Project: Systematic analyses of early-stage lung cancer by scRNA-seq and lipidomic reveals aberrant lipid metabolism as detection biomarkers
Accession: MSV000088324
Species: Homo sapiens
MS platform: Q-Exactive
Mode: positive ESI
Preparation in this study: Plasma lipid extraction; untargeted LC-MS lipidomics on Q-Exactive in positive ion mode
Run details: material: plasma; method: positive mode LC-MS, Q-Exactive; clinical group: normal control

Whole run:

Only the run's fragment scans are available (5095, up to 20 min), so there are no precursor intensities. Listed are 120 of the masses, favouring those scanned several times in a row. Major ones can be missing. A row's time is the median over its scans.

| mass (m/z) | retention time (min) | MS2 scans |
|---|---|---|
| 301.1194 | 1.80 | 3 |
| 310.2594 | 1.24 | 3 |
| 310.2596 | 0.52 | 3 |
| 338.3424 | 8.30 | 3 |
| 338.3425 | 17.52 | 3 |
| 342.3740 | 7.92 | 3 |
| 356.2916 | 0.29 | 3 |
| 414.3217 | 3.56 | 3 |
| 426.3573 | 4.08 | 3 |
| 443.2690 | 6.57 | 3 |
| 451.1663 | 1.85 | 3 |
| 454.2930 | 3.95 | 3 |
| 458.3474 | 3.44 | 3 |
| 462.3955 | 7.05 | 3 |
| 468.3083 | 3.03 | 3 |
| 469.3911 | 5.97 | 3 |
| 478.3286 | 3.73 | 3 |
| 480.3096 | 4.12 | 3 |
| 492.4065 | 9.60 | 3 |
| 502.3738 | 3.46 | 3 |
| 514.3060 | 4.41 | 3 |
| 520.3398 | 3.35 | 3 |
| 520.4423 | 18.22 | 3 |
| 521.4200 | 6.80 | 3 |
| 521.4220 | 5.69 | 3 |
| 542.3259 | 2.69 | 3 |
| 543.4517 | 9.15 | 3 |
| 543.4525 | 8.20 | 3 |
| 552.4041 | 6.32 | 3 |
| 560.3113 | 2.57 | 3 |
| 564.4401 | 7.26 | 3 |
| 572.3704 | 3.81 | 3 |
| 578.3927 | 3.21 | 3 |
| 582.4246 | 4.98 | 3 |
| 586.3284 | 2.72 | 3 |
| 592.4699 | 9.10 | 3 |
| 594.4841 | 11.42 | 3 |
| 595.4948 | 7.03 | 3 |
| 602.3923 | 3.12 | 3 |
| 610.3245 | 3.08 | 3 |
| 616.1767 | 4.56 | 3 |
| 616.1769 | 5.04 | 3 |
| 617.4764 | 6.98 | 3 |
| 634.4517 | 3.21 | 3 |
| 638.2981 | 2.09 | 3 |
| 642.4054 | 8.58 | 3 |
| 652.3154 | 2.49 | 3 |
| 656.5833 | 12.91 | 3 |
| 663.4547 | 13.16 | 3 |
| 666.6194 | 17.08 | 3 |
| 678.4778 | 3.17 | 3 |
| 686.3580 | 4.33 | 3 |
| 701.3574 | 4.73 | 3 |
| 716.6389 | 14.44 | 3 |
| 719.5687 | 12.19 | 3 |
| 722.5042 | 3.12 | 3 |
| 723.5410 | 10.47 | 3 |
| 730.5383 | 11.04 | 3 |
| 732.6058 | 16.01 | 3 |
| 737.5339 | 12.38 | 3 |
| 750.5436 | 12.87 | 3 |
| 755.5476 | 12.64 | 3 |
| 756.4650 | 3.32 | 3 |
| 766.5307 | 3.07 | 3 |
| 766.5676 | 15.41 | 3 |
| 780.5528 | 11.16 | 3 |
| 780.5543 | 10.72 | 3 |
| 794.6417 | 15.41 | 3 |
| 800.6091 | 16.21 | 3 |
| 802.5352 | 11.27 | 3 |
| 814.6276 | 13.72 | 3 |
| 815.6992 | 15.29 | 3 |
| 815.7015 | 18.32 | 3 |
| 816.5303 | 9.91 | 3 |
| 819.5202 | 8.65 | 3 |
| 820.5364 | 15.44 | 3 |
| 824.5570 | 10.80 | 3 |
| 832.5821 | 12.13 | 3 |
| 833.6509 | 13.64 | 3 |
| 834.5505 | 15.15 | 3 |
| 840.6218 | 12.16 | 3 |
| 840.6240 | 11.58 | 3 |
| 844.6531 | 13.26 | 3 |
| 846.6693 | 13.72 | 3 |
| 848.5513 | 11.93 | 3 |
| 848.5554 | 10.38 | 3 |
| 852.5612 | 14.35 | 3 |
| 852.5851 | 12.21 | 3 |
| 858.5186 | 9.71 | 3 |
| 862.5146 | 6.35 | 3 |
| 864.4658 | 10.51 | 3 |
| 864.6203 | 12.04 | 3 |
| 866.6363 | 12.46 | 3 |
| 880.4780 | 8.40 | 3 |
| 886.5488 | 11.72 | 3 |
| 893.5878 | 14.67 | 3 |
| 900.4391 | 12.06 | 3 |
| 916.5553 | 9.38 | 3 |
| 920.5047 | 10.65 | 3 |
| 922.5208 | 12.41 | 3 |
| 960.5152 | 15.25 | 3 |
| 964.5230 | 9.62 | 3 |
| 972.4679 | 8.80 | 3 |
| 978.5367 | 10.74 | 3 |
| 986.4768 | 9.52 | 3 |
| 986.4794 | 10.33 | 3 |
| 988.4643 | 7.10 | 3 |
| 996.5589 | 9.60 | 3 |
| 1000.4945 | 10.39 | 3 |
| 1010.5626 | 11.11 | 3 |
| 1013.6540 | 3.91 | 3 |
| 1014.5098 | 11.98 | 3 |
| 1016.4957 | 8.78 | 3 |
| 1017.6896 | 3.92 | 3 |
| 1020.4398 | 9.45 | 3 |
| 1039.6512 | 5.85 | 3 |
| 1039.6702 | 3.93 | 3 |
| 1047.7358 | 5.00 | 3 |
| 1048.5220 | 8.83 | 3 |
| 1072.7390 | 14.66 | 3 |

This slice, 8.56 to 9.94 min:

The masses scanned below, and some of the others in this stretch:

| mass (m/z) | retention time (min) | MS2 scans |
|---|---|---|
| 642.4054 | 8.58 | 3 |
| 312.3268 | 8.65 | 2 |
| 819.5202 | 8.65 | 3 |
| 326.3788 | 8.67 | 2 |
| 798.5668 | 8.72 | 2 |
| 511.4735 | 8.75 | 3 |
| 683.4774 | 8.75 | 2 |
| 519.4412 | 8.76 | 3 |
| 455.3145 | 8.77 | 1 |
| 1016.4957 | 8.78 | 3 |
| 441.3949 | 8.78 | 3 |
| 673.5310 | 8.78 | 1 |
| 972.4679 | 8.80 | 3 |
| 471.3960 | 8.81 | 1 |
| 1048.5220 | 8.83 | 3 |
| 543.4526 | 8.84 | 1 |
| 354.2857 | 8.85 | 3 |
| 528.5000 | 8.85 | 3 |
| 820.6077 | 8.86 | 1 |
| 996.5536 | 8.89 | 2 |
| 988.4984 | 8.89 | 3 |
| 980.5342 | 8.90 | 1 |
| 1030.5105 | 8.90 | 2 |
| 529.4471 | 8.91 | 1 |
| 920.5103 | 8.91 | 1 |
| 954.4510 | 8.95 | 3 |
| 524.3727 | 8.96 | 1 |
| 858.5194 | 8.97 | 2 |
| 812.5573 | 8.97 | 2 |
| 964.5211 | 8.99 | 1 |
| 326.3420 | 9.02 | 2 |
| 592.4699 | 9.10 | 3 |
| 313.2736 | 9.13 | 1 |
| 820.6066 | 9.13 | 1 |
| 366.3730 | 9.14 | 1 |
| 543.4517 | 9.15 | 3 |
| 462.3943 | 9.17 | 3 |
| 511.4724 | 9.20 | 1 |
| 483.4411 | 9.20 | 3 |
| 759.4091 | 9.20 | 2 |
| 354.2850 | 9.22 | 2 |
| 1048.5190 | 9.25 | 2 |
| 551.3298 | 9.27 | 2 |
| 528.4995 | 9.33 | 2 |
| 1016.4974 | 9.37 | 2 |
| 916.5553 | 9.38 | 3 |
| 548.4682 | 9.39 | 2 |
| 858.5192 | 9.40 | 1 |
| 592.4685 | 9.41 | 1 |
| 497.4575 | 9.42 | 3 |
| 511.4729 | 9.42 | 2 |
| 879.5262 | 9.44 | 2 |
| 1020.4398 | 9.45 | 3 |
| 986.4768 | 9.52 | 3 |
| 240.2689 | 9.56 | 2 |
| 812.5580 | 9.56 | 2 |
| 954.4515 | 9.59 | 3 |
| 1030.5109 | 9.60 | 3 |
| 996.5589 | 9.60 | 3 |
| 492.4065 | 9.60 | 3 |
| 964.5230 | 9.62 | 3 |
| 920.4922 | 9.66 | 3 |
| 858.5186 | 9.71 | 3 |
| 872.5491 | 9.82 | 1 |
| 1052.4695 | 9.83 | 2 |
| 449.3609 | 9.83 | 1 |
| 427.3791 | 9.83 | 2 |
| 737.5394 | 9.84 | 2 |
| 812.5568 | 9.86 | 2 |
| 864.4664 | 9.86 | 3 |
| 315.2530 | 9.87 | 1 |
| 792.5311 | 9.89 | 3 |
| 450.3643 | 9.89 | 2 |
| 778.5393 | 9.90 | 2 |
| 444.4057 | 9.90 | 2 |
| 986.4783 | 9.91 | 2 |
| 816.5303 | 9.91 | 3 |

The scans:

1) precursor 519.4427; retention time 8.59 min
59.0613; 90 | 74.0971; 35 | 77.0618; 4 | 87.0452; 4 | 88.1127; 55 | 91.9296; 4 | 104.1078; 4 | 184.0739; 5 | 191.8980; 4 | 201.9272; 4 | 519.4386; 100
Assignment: Best ion formula, uncertain: C31H60NaO4+. Another ion of the same compound would help confirm this. Some main peaks are unassigned, so the spectrum may be mixed.

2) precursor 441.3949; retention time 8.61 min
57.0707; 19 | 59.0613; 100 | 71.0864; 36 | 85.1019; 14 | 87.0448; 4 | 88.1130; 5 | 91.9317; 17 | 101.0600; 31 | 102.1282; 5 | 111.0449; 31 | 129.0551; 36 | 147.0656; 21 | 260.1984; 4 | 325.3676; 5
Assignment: Ion C27H53O4+, likely [M+H]+ of C27H52O4; structure open. (p = 0.89). Likely class: Fatty Acyls.
Peaks:
147.0656: C6H11O4+
129.0551: C6H9O3+
111.0449: C6H7O2+
101.0600: C5H9O2+
87.0448: C4H7O2+
85.1019: C6H13+
71.0864: C5H11+
57.0707: C4H9+
Structure candidates for C27H52O4 [M+H]+, most likely first:
CCCCCCCCCCCCCOC(=O)CCCCC(=O)OCCCCCCCC (in silico), p=14%
something else, p=86%

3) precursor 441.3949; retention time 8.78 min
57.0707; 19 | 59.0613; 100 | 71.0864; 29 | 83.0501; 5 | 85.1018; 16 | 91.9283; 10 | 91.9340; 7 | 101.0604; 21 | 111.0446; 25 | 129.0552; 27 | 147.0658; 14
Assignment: Ion C27H53O4+, likely [M+H]+ of C27H52O4; structure open. (p = 0.89). Likely class: Fatty Acyls.
Peaks:
147.0658: C6H11O4+
129.0552: C6H9O3+
111.0446: C6H7O2+
101.0604: C5H9O2+
85.1018: C6H13+
83.0501: C5H7O+
71.0864: C5H11+
57.0707: C4H9+
Structure candidates for C27H52O4 [M+H]+, most likely first:
CCCCCCCCCCCCCOC(=O)CCCCC(=O)OCCCCCCCC (in silico), p=14%
something else, p=86%

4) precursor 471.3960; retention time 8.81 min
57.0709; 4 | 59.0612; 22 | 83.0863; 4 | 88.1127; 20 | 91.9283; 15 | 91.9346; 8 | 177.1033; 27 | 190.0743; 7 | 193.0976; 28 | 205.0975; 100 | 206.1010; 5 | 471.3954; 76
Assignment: Small ions: 88.1127 C5H14N+, 59.0612 C2H7N2+. Tentative formulas, best first: C30H51N2O2+ 0.28.

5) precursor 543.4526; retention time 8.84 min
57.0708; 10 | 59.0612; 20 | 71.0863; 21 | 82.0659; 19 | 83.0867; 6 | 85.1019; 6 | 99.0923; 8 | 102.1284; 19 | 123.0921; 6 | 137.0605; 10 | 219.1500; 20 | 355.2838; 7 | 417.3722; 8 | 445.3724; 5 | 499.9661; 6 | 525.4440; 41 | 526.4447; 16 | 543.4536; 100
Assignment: Level 4: C34H59N2O3+.
Peaks:
543.4536: C34H59N2O3+ precursor
525.4440: C34H57N2O2+ loss of H2O
445.3724: C29H49O3+ loss of C5H10N2
417.3722: C28H49O2+
219.1500: C13H19N2O+
137.0605: C8H9O2+
123.0921: C7H11N2+
102.1284: C6H16N+
99.0923: C5H11N2+
85.1019: C6H13+
83.0867: C6H11+
82.0659: C5H8N+
71.0863: C5H11+
59.0612: C2H7N2+
57.0708: C4H9+

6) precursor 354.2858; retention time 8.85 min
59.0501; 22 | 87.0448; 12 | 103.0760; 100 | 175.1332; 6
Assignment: Ion C17H40NO6+, likely [M+NH4]+ of C17H36O6; structure open. (p = 0.95). Likely class: Organooxygen compounds.
Peaks:
175.1332: C9H19O3+
103.0760: C5H11O2+
87.0448: C4H7O2+
59.0501: C3H7O+
Structure candidates for C17H36O6 [M+NH4]+, most likely first:
CCCCOCCOCCOCOCCOCCOCCCC, p=42%
something else, p=58%

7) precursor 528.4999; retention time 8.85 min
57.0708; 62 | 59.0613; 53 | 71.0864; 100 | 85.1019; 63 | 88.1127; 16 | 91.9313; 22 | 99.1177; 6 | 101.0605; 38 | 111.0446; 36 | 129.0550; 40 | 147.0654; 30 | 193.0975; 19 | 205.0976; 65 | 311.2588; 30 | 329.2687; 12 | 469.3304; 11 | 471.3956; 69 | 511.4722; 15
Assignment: Ion C32H66NO4+, likely [M+NH4]+ of C32H62O4; structure open. (p = 0.92). Likely class: Fatty Acyls.
Peaks:
511.4722: C32H63O4+ loss of NH3
329.2687: C19H37O4+
147.0654: C6H11O4+
129.0550: C6H9O3+
111.0446: C6H7O2+
101.0605: C5H9O2+
99.1177: C7H15+
85.1019: C6H13+
71.0864: C5H11+
57.0708: C4H9+
Structure candidates for C32H62O4 [M+NH4]+, most likely first:
bis(11-methyldodecyl) hexanedioate, CC(C)CCCCCCCCCCOC(=O)CCCCC(=O)OCCCCCCCCCCC(C)C, p=10%
ditridecyl hexanedioate, CCCCCCCCCCCCCOC(=O)CCCCC(=O)OCCCCCCCCCCCCC, p=3%
something else, p=87%

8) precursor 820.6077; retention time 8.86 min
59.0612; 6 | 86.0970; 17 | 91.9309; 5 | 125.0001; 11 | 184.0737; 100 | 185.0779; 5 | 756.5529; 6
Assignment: Small ions: 86.0970 C5H12N+, 59.0612 C2H7N2+.

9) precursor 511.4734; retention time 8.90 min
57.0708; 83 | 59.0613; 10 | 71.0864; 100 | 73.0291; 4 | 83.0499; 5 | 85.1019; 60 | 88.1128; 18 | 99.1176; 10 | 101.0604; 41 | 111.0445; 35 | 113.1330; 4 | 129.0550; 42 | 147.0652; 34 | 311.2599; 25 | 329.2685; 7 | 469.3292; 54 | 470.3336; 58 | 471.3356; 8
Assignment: The ion is C32H63O4+. (p = 0.99). Likely class: Fatty Acyls.
Peaks:
329.2685: C19H37O4+
311.2599: C19H35O3+
147.0652: C6H11O4+
129.0550: C6H9O3+
113.1330: C8H17+
111.0445: C6H7O2+
101.0604: C5H9O2+
99.1176: C7H15+
85.1019: C6H13+
83.0499: C5H7O+
73.0291: C3H5O2+
71.0864: C5H11+
57.0708: C4H9+

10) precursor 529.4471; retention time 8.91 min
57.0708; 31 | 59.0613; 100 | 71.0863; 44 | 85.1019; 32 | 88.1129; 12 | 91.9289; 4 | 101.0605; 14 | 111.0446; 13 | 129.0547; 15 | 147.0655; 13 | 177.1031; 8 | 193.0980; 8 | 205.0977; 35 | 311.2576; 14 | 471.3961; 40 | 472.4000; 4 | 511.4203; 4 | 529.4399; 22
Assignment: Small ions: 88.1129 C5H14N+, 85.1019 C6H13+, 71.0863 C5H11+, 59.0613 C2H7N2+, 57.0708 C4H9+.

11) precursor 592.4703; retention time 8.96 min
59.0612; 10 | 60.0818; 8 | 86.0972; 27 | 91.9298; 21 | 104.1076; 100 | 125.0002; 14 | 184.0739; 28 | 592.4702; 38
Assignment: Level 3: C32H66NO6P | [M+H]+ | LPC O-24:1 or isomer. Compound class: ether lysophosphatidylcholine.
Peaks:
592.4702: C32H67NO6P+ precursor
125.0002: C2H6O4P+
104.1076: C5H14NO+
86.0972: C5H12N+

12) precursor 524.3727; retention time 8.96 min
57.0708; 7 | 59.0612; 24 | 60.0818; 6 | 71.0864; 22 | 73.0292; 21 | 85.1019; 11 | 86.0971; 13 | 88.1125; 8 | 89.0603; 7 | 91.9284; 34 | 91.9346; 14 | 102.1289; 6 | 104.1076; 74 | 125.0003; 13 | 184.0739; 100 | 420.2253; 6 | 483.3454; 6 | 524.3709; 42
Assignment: lysophosphatidylcholine; LPC 18:0; C26H54NO7P; [M+H]+.
Peaks:
524.3709: C26H55NO7P+ precursor
483.3454: C24H52O7P+ loss of C2H3N
125.0003: C2H6O4P+
104.1076: C5H14NO+
102.1289: C6H16N+
88.1125: C5H14N+
86.0971: C5H12N+
85.1019: C6H13+
73.0292: C3H5O2+
71.0864: C5H11+
60.0818: C3H10N+
57.0708: C4H9+

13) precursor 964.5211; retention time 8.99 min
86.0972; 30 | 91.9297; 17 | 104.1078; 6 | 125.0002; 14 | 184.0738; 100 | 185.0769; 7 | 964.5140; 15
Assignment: Small ions: 104.1078 C5H14NO+, 86.0972 C5H12N+.

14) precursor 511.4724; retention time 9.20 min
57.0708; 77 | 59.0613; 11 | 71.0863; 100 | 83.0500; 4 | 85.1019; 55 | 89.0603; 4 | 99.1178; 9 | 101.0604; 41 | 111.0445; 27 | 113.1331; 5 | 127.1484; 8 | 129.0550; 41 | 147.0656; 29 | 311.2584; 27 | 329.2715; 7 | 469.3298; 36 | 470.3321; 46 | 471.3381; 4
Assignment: The ion is C32H63O4+. (p = 0.99). Likely class: Fatty Acyls.
Peaks:
329.2715: C19H37O4+
311.2584: C19H35O3+
147.0656: C6H11O4+
129.0550: C6H9O3+
127.1484: C9H19+
113.1331: C8H17+
111.0445: C6H7O2+
101.0604: C5H9O2+
99.1178: C7H15+
85.1019: C6H13+
83.0500: C5H7O+
71.0863: C5H11+
57.0708: C4H9+

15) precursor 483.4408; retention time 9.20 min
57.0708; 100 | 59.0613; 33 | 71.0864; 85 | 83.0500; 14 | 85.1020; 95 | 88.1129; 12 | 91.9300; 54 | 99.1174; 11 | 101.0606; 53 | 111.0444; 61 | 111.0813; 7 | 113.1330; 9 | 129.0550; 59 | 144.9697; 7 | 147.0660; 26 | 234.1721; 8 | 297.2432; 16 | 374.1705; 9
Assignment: Ion C30H59O4+, likely [M+H]+ of C30H58O4; structure open. (p = 0.97). Likely class: Fatty Acyls.
Peaks:
297.2432: C18H33O3+
147.0660: C6H11O4+
129.0550: C6H9O3+
113.1330: C8H17+
111.0813: C7H11O+
111.0444: C6H7O2+
101.0606: C5H9O2+
99.1174: C7H15+
85.1020: C6H13+
83.0500: C5H7O+
71.0864: C5H11+
57.0708: C4H9+
Structure candidates for C30H58O4 [M+H]+, most likely first:
bis(10-methylundecyl) hexanedioate, CC(C)CCCCCCCCCOC(=O)CCCCC(=O)OCCCCCCCCCC(C)C, p=24%
didodecyl hexanedioate, CCCCCCCCCCCCOC(=O)CCCCC(=O)OCCCCCCCCCCCC, p=9%
bis(2-ethyldecyl) hexanedioate, CCCCCCCCC(CC)COC(=O)CCCCC(=O)OCC(CC)CCCCCCCC, p=5%
bis(2-butyloctyl) hexanedioate, CCCCCCC(CCCC)COC(=O)CCCCC(=O)OCC(CCCC)CCCCCC, p=4%
something else, p=58%

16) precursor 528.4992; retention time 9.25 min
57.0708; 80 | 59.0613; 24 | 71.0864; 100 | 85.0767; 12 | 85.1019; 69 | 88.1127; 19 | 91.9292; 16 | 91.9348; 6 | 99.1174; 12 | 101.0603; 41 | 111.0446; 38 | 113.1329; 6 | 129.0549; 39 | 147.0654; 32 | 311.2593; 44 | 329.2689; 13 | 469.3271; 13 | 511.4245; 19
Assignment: Ion C32H66NO4+, likely [M+NH4]+ of C32H62O4; structure open. (p = 0.98). Likely class: Fatty Acyls.
Peaks:
329.2689: C19H37O4+
147.0654: C6H11O4+
129.0549: C6H9O3+
113.1329: C8H17+
111.0446: C6H7O2+
101.0603: C5H9O2+
99.1174: C7H15+
85.1019: C6H13+
71.0864: C5H11+
57.0708: C4H9+
Structure candidates for C32H62O4 [M+NH4]+, most likely first:
bis(11-methyldodecyl) hexanedioate, CC(C)CCCCCCCCCCOC(=O)CCCCC(=O)OCCCCCCCCCCC(C)C, p=23%
ditridecyl hexanedioate, CCCCCCCCCCCCCOC(=O)CCCCC(=O)OCCCCCCCCCCCCC, p=6%
bis(3-butylnonyl) hexanedioate, CCCCCCC(CCCC)CCOC(=O)CCCCC(=O)OCCC(CCCC)CCCCCC, p=5%
something else, p=66%

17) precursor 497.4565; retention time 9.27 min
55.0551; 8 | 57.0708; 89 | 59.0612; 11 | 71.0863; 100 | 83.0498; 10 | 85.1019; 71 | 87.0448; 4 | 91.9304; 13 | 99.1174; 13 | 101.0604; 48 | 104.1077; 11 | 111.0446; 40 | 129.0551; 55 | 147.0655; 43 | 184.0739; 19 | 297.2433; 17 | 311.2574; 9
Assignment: The ion is C31H61O4+. (p = 0.99). Likely class: Fatty Acyls.
Peaks:
311.2574: C19H35O3+
297.2433: C18H33O3+
147.0655: C6H11O4+
129.0551: C6H9O3+
111.0446: C6H7O2+
101.0604: C5H9O2+
99.1174: C7H15+
87.0448: C4H7O2+
85.1019: C6H13+
83.0498: C5H7O+
71.0863: C5H11+
57.0708: C4H9+
55.0551: C4H7+

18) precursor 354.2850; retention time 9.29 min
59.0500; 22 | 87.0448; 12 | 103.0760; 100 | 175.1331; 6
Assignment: Ion C17H40NO6+, likely [M+NH4]+ of C17H36O6; structure open. (p = 0.95). Likely class: Organooxygen compounds.
Peaks:
175.1331: C9H19O3+
103.0760: C5H11O2+
87.0448: C4H7O2+
59.0500: C3H7O+
Structure candidates for C17H36O6 [M+NH4]+, most likely first:
CCCCOCCOCCOCOCCOCCOCCCC, p=42%
something else, p=58%

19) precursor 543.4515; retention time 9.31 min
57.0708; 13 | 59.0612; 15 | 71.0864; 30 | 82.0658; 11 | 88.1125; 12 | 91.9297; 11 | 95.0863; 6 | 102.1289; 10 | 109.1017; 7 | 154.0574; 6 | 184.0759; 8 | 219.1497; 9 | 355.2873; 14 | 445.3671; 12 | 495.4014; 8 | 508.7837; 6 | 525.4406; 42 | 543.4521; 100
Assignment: Best ion formula, uncertain: C34H59N2O3+. (p = 0.61).
Peaks:
543.4521: C34H59N2O3+ precursor
525.4406: C34H57N2O2+ loss of H2O
445.3671: C29H49O3+ loss of C5H10N2
355.2873: C24H37NO+•
219.1497: C13H19N2O+
109.1017: C8H13+
102.1289: C6H16N+
95.0863: C7H11+
88.1125: C5H14N+
82.0658: C5H8N+
71.0864: C5H11+
59.0612: C2H7N2+
57.0708: C4H9+

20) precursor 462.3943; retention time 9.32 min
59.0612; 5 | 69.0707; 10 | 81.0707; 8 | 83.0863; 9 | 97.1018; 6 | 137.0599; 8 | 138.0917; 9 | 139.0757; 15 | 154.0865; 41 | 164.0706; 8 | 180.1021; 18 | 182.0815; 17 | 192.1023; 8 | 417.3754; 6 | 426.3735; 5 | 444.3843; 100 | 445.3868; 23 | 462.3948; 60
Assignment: The ion is C29H52NO3+. (p = 0.92).
Peaks:
462.3948: C29H52NO3+ precursor
444.3843: C29H50NO2+ loss of H2O
426.3735: C29H48NO+ loss of 2 H2O
417.3754: C28H49O2+ loss of CH3NO
192.1023: C11H14NO2+
182.0815: C9H12NO3+
180.1021: C10H14NO2+
164.0706: C9H10NO2+
154.0865: C8H12NO2+
139.0757: C8H11O2+
138.0917: C8H12NO+
137.0599: C8H9O2+
97.1018: C7H13+
83.0863: C6H11+
81.0707: C6H9+
69.0707: C5H9+

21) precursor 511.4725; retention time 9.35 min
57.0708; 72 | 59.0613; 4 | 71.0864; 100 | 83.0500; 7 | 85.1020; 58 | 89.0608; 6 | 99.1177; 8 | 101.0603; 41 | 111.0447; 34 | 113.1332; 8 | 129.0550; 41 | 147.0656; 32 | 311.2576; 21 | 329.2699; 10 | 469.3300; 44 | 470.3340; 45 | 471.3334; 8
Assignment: The ion is C32H63O4+. (p = 0.99). Likely class: Fatty Acyls.
Peaks:
329.2699: C19H37O4+
311.2576: C19H35O3+
147.0656: C6H11O4+
129.0550: C6H9O3+
113.1332: C8H17+
111.0447: C6H7O2+
101.0603: C5H9O2+
99.1177: C7H15+
85.1020: C6H13+
83.0500: C5H7O+
71.0864: C5H11+
57.0708: C4H9+

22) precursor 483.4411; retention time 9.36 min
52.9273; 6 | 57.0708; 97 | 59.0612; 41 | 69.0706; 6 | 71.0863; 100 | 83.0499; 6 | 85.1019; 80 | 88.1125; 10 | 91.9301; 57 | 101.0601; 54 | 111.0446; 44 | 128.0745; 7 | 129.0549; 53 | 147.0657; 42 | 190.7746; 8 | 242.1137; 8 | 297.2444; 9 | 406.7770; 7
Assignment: Ion C30H59O4+, likely [M+H]+ of C30H58O4; structure open. (p = 0.97). Likely class: Fatty Acyls.
Peaks:
297.2444: C18H33O3+
147.0657: C6H11O4+
129.0549: C6H9O3+
111.0446: C6H7O2+
101.0601: C5H9O2+
85.1019: C6H13+
83.0499: C5H7O+
71.0863: C5H11+
69.0706: C5H9+
57.0708: C4H9+
Structure candidates for C30H58O4 [M+H]+, most likely first:
bis(10-methylundecyl) hexanedioate, CC(C)CCCCCCCCCOC(=O)CCCCC(=O)OCCCCCCCCCC(C)C, p=24%
didodecyl hexanedioate, CCCCCCCCCCCCOC(=O)CCCCC(=O)OCCCCCCCCCCCC, p=9%
bis(2-ethyldecyl) hexanedioate, CCCCCCCCC(CC)COC(=O)CCCCC(=O)OCC(CC)CCCCCCCC, p=5%
bis(2-butyloctyl) hexanedioate, CCCCCCC(CCCC)COC(=O)CCCCC(=O)OCC(CCCC)CCCCCC, p=4%
something else, p=58%

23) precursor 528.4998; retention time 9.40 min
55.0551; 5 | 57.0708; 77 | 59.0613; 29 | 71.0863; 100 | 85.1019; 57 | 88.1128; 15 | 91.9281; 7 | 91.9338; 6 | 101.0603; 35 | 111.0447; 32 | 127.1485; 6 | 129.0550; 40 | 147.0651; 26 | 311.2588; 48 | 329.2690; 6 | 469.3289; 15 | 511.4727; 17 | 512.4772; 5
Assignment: Ion C32H66NO4+, likely [M+NH4]+ of C32H62O4; structure open. (p = 0.99). Likely class: Fatty Acyls.
Peaks:
511.4727: C32H63O4+ loss of NH3
329.2690: C19H37O4+
147.0651: C6H11O4+
129.0550: C6H9O3+
127.1485: C9H19+
111.0447: C6H7O2+
101.0603: C5H9O2+
85.1019: C6H13+
71.0863: C5H11+
57.0708: C4H9+
55.0551: C4H7+
Structure candidates for C32H62O4 [M+NH4]+, most likely first:
bis(11-methyldodecyl) hexanedioate, CC(C)CCCCCCCCCCOC(=O)CCCCC(=O)OCCCCCCCCCCC(C)C, p=23%
ditridecyl hexanedioate, CCCCCCCCCCCCCOC(=O)CCCCC(=O)OCCCCCCCCCCCCC, p=6%
bis(3-butylnonyl) hexanedioate, CCCCCCC(CCCC)CCOC(=O)CCCCC(=O)OCCC(CCCC)CCCCCC, p=5%
something else, p=66%

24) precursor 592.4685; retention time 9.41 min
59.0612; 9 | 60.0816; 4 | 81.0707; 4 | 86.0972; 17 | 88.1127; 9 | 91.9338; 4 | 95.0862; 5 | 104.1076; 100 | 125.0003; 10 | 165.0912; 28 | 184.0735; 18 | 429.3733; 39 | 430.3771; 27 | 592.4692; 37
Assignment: [M+H]+ of LPC O-24:1, C32H66NO6P. (p = 0.94).
Peaks:
592.4692: C32H67NO6P+ precursor
429.3733: C29H49O2+
165.0912: C10H13O2+
125.0003: C2H6O4P+
104.1076: C5H14NO+
95.0862: C7H11+
88.1127: C5H14N+
86.0972: C5H12N+
81.0707: C6H9+
60.0816: C3H10N+

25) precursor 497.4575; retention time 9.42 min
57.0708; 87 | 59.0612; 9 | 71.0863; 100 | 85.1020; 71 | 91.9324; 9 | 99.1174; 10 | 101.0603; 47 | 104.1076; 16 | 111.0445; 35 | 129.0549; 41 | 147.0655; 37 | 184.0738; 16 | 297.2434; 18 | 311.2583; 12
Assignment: The ion is C31H61O4+. (p = 0.99). Likely class: Fatty Acyls.
Peaks:
311.2583: C19H35O3+
297.2434: C18H33O3+
147.0655: C6H11O4+
129.0549: C6H9O3+
111.0445: C6H7O2+
101.0603: C5H9O2+
99.1174: C7H15+
85.1020: C6H13+
71.0863: C5H11+
57.0708: C4H9+

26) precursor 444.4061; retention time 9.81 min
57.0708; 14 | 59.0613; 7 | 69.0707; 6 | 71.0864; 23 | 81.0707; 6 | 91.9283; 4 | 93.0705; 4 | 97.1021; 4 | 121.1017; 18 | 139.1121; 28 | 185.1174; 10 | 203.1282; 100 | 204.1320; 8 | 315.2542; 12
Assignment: Ion C26H54NO4+, likely [M+NH4]+ of C26H50O4; structure open. (p = 0.92). Likely class: Fatty Acyls.
Peaks:
315.2542: C18H35O4+
203.1282: C10H19O4+
185.1174: C10H17O3+
139.1121: C9H15O+
121.1017: C9H13+
97.1021: C7H13+
93.0705: C7H9+
81.0707: C6H9+
71.0864: C5H11+
69.0707: C5H9+
57.0708: C4H9+
Structure candidates for C26H50O4 [M+NH4]+, most likely first:
bis (2ethylhexyl) sebacate, CCCCC(CC)COC(=O)CCCCCCCCC(=O)OCC(CC)CCCC, p=22%
Dioctyl sebacate, CCCCCCCCOC(=O)CCCCCCCCC(=O)OCCCCCCCC, p=8%
something else, p=70%

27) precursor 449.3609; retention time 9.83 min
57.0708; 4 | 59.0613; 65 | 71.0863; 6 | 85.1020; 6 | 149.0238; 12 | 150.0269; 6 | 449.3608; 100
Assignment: Comes out with scan 26, and the two masses fit one molecule, C26H50O4, as [M+NH4]+ there and [M+Na]+ here. The ion is then C26H50NaO4+.

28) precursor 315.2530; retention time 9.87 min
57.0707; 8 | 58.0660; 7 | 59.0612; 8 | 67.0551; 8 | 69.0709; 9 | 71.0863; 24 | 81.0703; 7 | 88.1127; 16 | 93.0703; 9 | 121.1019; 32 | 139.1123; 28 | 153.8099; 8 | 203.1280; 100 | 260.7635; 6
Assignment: Ion C18H35O4+, likely [M+H]+ of C18H34O4; structure open. (p = 0.94). Likely class: Fatty Acyls.
Peaks:
203.1280: C10H19O4+
139.1123: C9H15O+
121.1019: C9H13+
93.0703: C7H9+
81.0703: C6H9+
71.0863: C5H11+
69.0709: C5H9+
67.0551: C5H7+
57.0707: C4H9+
Structure candidates for C18H34O4 [M+H]+, most likely first:
10-(2-ethylhexoxy)-10-oxodecanoic acid, CCCCC(CC)COC(=O)CCCCCCCCC(=O)O, p=13%
Dibutyl sebacate, CCCCOC(=O)CCCCCCCCC(=O)OCCCC, p=10%
10-octoxy-10-oxodecanoic acid, CCCCCCCCOC(=O)CCCCCCCCC(=O)O, p=5%
something else, p=72%

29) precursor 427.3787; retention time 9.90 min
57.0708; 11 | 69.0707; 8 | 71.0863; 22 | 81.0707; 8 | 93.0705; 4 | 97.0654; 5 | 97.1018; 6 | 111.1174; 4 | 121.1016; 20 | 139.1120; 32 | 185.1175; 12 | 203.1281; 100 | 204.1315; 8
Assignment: Appears at about the same time as scan 26, and the two masses fit one molecule, C26H50O4, as [M+NH4]+ there and [M+H]+ here. That would make the ion C26H51O4+.
Peaks:
203.1281: C10H19O4+
185.1175: C10H17O3+
139.1120: C9H15O+
121.1016: C9H13+
111.1174: C8H15+
97.1018: C7H13+
97.0654: C6H9O+
93.0705: C7H9+
81.0707: C6H9+
71.0863: C5H11+
69.0707: C5H9+
57.0708: C4H9+
Structure candidates for C26H50O4 [M+H]+, most likely first:
bis (2ethylhexyl) sebacate, CCCCC(CC)COC(=O)CCCCCCCCC(=O)OCC(CC)CCCC, p=11%
Dioctyl sebacate, CCCCCCCCOC(=O)CCCCCCCCC(=O)OCCCCCCCC, p=8%
something else, p=81%

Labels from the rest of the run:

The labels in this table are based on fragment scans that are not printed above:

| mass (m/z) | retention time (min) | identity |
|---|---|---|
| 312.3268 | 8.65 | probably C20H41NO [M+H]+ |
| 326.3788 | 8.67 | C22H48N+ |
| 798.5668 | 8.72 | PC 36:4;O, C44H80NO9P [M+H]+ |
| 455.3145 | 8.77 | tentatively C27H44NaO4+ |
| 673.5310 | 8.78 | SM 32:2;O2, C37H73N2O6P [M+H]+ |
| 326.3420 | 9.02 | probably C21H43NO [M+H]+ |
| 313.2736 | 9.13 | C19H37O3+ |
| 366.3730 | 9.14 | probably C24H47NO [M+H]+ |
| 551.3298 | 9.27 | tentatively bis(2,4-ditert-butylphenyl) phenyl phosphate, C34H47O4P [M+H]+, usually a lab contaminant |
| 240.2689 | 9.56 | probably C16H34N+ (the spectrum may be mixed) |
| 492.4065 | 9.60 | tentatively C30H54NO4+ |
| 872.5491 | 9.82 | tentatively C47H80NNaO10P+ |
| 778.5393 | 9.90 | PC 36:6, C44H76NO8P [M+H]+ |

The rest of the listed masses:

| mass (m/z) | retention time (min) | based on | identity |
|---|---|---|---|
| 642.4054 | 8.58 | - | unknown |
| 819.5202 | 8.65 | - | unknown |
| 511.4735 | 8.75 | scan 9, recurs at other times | C32H63O4+ (perhaps background, or a peak's tail) |
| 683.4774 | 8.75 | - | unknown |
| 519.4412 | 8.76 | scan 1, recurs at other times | tentatively C31H60NaO4+ (the spectrum may be mixed) (perhaps background, or a peak's tail) |
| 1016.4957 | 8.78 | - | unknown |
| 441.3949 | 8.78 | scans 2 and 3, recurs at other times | probably C27H52O4 [M+H]+ (perhaps background, or a peak's tail) |
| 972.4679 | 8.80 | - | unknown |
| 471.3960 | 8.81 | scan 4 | unknown |
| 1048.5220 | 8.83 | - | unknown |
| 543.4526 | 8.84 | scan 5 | C34H59N2O3+ |
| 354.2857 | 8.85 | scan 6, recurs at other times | probably C17H36O6 [M+NH4]+ (perhaps background, or a peak's tail) |
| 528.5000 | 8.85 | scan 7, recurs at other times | probably C32H62O4 [M+NH4]+ (perhaps background, or a peak's tail) |
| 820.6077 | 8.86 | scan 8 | unknown |
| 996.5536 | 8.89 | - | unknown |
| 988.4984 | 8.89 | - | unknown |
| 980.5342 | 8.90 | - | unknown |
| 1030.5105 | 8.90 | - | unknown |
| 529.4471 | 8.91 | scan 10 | unknown |
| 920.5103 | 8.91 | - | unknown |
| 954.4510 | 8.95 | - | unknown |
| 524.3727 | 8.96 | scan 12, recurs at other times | LPC 18:0, C26H54NO7P [M+H]+ (perhaps background, or a peak's tail) |
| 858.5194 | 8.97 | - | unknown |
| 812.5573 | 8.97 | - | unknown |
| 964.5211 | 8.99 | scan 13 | unknown |
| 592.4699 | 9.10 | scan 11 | tentatively LPC O-24:1 or an isomer, C32H66NO6P [M+H]+ |
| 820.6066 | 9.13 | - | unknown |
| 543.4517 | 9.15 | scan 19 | tentatively C34H59N2O3+ |
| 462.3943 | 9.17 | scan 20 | C29H52NO3+ |
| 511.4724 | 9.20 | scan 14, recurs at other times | C32H63O4+ (perhaps background, or a peak's tail) |
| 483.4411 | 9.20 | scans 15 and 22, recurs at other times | probably C30H58O4 [M+H]+ (perhaps background, or a peak's tail) |
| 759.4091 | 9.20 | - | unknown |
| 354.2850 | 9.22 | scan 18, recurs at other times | probably C17H36O6 [M+NH4]+ (perhaps background, or a peak's tail) |
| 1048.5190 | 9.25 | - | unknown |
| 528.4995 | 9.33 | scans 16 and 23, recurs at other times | probably C32H62O4 [M+NH4]+ (perhaps background, or a peak's tail) |
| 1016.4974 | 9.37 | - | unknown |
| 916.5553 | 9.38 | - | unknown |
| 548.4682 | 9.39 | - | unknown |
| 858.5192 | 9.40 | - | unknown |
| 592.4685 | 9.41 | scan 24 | LPC O-24:1, C32H66NO6P [M+H]+ |
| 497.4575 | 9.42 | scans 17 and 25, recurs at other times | C31H61O4+ (perhaps background, or a peak's tail) |
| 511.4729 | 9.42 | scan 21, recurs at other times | C32H63O4+ (perhaps background, or a peak's tail) |
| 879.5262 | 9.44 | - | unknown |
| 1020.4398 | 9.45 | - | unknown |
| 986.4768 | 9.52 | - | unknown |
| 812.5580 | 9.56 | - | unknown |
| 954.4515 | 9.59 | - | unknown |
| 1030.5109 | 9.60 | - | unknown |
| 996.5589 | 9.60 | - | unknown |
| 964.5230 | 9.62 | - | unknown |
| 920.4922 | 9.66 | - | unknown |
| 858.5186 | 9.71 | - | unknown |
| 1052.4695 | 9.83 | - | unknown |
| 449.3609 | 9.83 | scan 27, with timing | probably [M+Na]+ of the molecule that gives 427.3791 (C26H50O4) |
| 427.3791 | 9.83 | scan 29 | probably C26H50O4 [M+H]+ |
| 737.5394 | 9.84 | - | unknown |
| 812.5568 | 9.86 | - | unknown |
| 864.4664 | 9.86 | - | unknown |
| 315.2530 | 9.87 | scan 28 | probably C18H34O4 [M+H]+ |
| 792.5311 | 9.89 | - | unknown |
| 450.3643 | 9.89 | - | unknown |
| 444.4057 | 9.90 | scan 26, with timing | probably [M+NH4]+ of the molecule that gives 427.3791 (C26H50O4) |
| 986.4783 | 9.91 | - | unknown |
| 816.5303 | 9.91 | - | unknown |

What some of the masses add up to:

- At 9.83 min, 3 masses probably come from one molecule, C26H50O4: 427.3791 [M+H]+, 449.3609 [M+Na]+ and 444.4057 [M+NH4]+.